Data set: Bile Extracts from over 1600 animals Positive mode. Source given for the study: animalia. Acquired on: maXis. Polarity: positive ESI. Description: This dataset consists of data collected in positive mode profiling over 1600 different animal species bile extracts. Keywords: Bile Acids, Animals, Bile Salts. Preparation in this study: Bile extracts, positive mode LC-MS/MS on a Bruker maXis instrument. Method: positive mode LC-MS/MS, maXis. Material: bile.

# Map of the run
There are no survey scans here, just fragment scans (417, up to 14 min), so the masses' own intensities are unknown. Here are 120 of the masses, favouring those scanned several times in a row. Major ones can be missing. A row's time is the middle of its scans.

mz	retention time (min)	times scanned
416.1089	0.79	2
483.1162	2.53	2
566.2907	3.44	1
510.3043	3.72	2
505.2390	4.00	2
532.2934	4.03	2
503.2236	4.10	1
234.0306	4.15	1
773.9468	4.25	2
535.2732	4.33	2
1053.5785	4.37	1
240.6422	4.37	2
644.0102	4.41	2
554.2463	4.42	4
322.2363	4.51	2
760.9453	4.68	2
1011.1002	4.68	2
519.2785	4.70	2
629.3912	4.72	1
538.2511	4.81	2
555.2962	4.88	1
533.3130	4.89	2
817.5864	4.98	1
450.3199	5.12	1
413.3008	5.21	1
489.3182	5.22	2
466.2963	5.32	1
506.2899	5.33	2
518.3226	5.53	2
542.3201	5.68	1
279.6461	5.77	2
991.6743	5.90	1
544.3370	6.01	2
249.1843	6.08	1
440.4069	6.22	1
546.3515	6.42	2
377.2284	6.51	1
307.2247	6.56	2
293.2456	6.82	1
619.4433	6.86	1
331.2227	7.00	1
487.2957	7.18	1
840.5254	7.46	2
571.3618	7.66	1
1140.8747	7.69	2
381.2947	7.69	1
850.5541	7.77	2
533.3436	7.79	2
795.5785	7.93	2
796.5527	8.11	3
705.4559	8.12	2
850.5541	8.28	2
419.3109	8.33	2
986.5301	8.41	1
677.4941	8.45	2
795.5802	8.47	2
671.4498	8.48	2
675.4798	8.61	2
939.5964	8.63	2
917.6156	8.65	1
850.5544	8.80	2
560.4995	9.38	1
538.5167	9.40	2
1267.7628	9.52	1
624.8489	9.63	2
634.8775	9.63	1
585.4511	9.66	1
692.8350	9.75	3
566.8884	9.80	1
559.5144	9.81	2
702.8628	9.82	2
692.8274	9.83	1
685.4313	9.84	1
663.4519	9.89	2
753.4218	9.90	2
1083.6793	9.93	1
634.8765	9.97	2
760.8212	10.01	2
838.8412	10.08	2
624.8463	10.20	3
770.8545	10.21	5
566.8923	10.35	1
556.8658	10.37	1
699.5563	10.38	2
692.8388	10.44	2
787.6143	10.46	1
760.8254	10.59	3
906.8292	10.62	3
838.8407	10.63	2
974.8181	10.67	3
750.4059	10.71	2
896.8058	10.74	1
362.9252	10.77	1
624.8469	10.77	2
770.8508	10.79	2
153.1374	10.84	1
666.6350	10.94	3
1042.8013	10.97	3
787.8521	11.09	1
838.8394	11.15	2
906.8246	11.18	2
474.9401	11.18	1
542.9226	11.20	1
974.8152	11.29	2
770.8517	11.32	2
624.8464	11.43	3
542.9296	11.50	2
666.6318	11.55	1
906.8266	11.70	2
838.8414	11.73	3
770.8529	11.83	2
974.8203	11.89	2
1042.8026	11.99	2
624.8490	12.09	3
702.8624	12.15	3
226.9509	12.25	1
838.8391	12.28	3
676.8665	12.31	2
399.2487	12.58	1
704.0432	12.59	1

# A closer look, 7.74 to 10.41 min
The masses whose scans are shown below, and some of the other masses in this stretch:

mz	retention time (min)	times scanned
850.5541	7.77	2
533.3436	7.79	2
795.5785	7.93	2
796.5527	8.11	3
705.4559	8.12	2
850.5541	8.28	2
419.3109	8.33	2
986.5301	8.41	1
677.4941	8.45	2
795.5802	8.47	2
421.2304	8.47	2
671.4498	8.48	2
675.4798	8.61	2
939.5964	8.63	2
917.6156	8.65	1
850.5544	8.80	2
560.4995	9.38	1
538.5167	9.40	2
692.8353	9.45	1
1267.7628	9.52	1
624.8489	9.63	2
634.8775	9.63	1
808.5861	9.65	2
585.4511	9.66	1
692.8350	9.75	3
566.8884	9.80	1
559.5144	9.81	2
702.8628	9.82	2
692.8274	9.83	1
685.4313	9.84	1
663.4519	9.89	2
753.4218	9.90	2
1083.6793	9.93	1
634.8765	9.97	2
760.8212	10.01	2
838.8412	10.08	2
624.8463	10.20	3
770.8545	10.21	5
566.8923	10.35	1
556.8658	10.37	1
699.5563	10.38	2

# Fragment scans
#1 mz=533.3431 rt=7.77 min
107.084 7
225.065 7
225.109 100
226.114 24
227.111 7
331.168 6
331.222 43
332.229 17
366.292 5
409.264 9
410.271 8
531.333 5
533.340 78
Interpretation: C29H50NaO7+; most likely C29H50O7 as [M+Na]+. No structure assigned.
Peak assignments:
- m/z 331.222 C19H32NaO3+
- m/z 225.109 C10H18NaO4+

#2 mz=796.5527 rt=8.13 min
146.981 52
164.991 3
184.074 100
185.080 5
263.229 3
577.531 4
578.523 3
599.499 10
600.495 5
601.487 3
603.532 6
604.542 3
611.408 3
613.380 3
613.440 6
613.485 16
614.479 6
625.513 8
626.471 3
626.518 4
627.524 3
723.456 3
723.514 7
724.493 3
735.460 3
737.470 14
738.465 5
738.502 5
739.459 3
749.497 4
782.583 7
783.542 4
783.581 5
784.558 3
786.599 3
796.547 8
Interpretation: C44H79NO9P+; most likely C44H78NO9P as [M+H]+. No structure assigned. This scan alone may not settle the call.
Peak assignments:
- m/z 796.547 precursor
- m/z 738.502 C41H73NO8P+
- m/z 738.465 C40H69NO9P+
- m/z 737.470 C41H70O9P+
- m/z 603.532 C39H71O4+
- m/z 600.495 C38H66NO4+
- m/z 599.499 C39H67O4+
- m/z 185.080 C9H13O4+

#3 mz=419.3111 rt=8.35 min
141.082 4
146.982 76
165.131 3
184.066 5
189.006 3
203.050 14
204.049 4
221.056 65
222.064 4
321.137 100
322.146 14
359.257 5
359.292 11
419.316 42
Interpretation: Composition C26H43O4+; not identified further. This scan alone may not settle the call. Much of the strong signal is not assigned to this ion.

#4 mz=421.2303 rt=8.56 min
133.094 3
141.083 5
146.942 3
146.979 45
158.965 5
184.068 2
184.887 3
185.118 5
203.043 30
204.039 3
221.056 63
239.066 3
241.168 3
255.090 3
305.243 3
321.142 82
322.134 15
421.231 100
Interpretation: C18H39NaO7P+; most likely C18H39O7P as [M+Na]+. No structure assigned.

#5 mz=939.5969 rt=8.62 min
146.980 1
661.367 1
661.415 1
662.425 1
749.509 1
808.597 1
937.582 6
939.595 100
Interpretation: Ion formula probably C51H88O13P+. This scan alone may not settle the call.

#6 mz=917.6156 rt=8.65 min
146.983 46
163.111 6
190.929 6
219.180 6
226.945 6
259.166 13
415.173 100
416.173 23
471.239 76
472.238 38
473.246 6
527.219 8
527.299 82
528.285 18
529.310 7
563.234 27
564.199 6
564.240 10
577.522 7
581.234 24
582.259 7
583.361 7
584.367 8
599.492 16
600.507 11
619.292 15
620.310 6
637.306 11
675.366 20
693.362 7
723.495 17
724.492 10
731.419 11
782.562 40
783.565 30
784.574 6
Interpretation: [M+H]+ of C56H84O10; best candidate, uncertain: CC(C)(C)c1cc(CCC(=O)OCC(CO)(COC(=O)CCc2cc(C(C)(C)C)c(O)c(C(C)(C)C)c2)COC(=O)CCc2cc(C(C)(C)C)c(O)c(C(C)(C)C)c2)cc(C(C)(C)C)c1O. This scan alone may not settle the call.
Chance of each structure for C56H84O10 [M+H]+:
- 65% CC(C)(C)c1cc(CCC(=O)OCC(CO)(COC(=O)CCc2cc(C(C)(C)C)c(O)c(C(C)(C)C)c2)COC(=O)CCc2cc(C(C)(C)C)c(O)c(C(C)(C)C)c2)cc(C(C)(C)C)c1O
- 35% none of these
Peak assignments:
- m/z 783.565 C55H75O3+
- m/z 731.419 C44H59O9+
- m/z 723.495 C48H67O5+
- m/z 693.362 C40H53O10+
- m/z 619.292 C36H43O9+
- m/z 583.361 C35H51O7+
- m/z 581.234 C32H37O10+
- m/z 577.522 C37H69O4+
- m/z 529.310 C31H45O7+
- m/z 527.299 C31H43O7+
- m/z 471.239 C27H35O7+
- m/z 415.173 C23H27O7+
- m/z 163.111 C11H15O+

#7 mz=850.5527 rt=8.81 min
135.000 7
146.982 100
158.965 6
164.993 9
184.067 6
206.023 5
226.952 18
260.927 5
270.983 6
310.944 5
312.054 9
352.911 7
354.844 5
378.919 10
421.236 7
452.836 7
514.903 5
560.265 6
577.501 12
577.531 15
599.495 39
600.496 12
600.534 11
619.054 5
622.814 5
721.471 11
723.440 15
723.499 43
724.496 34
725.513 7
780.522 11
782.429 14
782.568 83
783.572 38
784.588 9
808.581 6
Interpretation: Ion formula probably C45H82NNaO10P+. This ion alone may not settle the call.
Peak assignments:
- m/z 560.265 C26H43NO10P+
- m/z 146.982 C2H5NaO4P+

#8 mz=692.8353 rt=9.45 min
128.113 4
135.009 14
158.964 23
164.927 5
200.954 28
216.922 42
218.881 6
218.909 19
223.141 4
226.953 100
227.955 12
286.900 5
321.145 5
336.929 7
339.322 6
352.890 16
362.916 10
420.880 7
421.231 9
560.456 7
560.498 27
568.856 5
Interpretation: Reads as inorganic or metal-containing ion.

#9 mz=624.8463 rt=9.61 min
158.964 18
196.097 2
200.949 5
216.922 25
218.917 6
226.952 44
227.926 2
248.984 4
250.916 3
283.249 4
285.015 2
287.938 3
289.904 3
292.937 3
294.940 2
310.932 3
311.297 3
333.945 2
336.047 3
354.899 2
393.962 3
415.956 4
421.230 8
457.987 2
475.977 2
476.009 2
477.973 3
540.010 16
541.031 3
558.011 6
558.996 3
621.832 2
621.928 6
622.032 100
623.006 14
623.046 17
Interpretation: Reads as inorganic or metal-containing ion. This scan alone may not settle the call.

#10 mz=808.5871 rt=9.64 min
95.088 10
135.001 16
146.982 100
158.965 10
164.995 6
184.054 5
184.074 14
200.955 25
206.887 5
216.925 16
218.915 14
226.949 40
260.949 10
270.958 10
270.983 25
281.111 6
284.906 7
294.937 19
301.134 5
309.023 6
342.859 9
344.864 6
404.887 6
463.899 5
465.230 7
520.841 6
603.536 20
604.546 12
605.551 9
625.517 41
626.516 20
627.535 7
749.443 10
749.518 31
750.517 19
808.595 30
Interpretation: Ion formula probably C46H83NO8P+. Much of the strong signal is not assigned to this ion.

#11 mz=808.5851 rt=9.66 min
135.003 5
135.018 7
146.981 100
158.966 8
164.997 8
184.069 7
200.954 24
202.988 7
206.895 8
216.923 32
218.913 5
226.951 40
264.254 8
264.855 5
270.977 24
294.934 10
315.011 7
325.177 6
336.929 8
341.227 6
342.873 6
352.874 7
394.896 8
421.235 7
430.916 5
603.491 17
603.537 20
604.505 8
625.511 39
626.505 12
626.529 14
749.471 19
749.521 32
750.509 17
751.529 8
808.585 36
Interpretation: Ion formula probably C46H83NO8P+.

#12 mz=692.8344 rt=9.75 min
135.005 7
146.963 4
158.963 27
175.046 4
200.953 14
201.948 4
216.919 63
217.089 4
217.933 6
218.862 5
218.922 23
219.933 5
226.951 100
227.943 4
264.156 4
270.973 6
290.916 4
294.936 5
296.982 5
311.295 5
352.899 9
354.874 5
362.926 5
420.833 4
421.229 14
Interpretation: Reads as inorganic or metal-containing ion.

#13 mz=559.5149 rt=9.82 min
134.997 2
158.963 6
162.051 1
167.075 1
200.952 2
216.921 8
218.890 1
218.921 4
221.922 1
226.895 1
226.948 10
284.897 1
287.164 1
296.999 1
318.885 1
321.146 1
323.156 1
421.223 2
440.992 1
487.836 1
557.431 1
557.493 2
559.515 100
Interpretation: Reads as inorganic or metal-containing ion.

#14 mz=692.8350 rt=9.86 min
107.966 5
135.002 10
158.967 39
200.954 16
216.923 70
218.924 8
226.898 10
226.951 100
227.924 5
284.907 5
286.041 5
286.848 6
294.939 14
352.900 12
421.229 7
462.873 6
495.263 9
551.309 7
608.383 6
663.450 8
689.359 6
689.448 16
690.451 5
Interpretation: Reads as inorganic or metal-containing ion.

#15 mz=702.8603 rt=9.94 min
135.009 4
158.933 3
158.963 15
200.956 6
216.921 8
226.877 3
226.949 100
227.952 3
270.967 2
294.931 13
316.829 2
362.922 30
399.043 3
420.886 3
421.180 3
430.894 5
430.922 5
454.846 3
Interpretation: Reads as salt cluster ion. This scan alone may not settle the call.

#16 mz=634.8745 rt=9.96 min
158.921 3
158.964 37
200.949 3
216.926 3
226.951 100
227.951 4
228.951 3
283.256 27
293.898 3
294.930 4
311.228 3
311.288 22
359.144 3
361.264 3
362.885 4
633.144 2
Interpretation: Reads as salt cluster ion.

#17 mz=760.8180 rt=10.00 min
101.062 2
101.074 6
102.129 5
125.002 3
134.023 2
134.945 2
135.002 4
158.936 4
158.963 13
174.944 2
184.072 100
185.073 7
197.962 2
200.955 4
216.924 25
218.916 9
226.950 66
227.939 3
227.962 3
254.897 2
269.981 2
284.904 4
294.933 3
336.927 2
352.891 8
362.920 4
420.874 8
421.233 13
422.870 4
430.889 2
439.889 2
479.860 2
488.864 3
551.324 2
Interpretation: Probably not a sample metabolite as such: salt cluster ion, C10H10O20ClNa12+. This scan alone may not settle the call.

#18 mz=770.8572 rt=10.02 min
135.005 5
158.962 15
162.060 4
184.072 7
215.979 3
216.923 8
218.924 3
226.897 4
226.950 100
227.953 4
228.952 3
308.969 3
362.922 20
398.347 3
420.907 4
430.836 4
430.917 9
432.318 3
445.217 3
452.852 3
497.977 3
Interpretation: Probably not a sample metabolite as such: salt cluster ion, C11H7O18F6Na10+.

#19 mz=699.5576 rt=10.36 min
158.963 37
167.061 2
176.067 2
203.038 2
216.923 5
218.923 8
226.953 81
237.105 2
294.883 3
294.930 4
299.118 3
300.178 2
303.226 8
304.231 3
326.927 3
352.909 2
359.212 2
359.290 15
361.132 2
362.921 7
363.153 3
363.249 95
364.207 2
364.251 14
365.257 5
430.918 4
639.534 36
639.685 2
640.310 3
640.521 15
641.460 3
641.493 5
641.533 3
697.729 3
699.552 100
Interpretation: Reads as inorganic or metal-containing ion.

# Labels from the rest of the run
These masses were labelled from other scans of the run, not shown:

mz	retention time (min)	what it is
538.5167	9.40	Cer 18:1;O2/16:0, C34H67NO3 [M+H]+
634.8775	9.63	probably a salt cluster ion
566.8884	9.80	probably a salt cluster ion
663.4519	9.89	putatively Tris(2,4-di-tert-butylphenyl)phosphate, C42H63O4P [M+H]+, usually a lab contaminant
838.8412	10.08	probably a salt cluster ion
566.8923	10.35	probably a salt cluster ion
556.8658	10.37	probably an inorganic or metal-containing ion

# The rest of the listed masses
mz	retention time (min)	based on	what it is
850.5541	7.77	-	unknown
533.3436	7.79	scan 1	probably C29H50O7 [M+Na]+
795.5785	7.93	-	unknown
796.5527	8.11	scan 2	probably C44H78NO9P [M+H]+
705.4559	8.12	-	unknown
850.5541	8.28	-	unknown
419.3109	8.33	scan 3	probably C26H43O4+ (the spectrum may be mixed)
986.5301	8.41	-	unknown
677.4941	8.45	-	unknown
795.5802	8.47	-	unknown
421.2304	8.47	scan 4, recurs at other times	probably C18H39O7P [M+Na]+ (perhaps background, or a peak's tail)
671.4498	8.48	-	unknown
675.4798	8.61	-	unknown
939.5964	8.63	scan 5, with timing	tentatively C51H88O13P+, though it may just be [M+Na]+ of the molecule that gives 917.6156 (C56H84O10), usually a lab contaminant
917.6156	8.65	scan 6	tentatively CC(C)(C)c1cc(CCC(=O)OCC(CO)(COC(=O)CCc2cc(C(C)(C)C)c(O)c(C(C)(C)C)c2)COC(=O)CCc2cc(C(C)(C)C)c(O)c(C(C)(C)C)c2)cc(C(C)(C)C)c1O, C56H84O10 [M+H]+, usually a lab contaminant
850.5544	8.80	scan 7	tentatively C45H82NNaO10P+
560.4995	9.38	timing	probably [M+Na]+ of the molecule that gives 538.5167 (Cer 18:1;O2/16:0)
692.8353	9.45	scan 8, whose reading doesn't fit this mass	unknown
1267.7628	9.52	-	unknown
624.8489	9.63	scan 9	probably an inorganic or metal-containing ion
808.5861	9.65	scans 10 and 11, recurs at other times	tentatively C46H83NO8P+ (the spectrum may be mixed) (perhaps background, or a peak's tail)
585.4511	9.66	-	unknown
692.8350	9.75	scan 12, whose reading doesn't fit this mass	unknown
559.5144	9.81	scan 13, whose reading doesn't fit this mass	unknown
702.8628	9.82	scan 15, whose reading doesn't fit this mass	unknown
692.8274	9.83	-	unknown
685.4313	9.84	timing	probably [M+Na]+ of the molecule that gives 663.4519 (putatively Tris(2,4-di-tert-butylphenyl)phosphate), usually a lab contaminant
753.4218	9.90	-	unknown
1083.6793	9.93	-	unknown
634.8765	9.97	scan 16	probably a salt cluster ion
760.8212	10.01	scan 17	probably a salt cluster ion
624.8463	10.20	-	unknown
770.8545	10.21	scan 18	probably a salt cluster ion
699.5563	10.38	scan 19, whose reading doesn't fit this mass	unknown

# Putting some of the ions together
- At 9.40 min, 2 masses probably come from one molecule, Cer 18:1;O2/16:0 (C34H67NO3): 538.5167 [M+H]+ and 560.4995 [M+Na]+.
- At 9.89 min, 2 masses probably come from one molecule, putatively Tris(2,4-di-tert-butylphenyl)phosphate (C42H63O4P), usually a lab contaminant: 663.4519 [M+H]+ and 685.4313 [M+Na]+.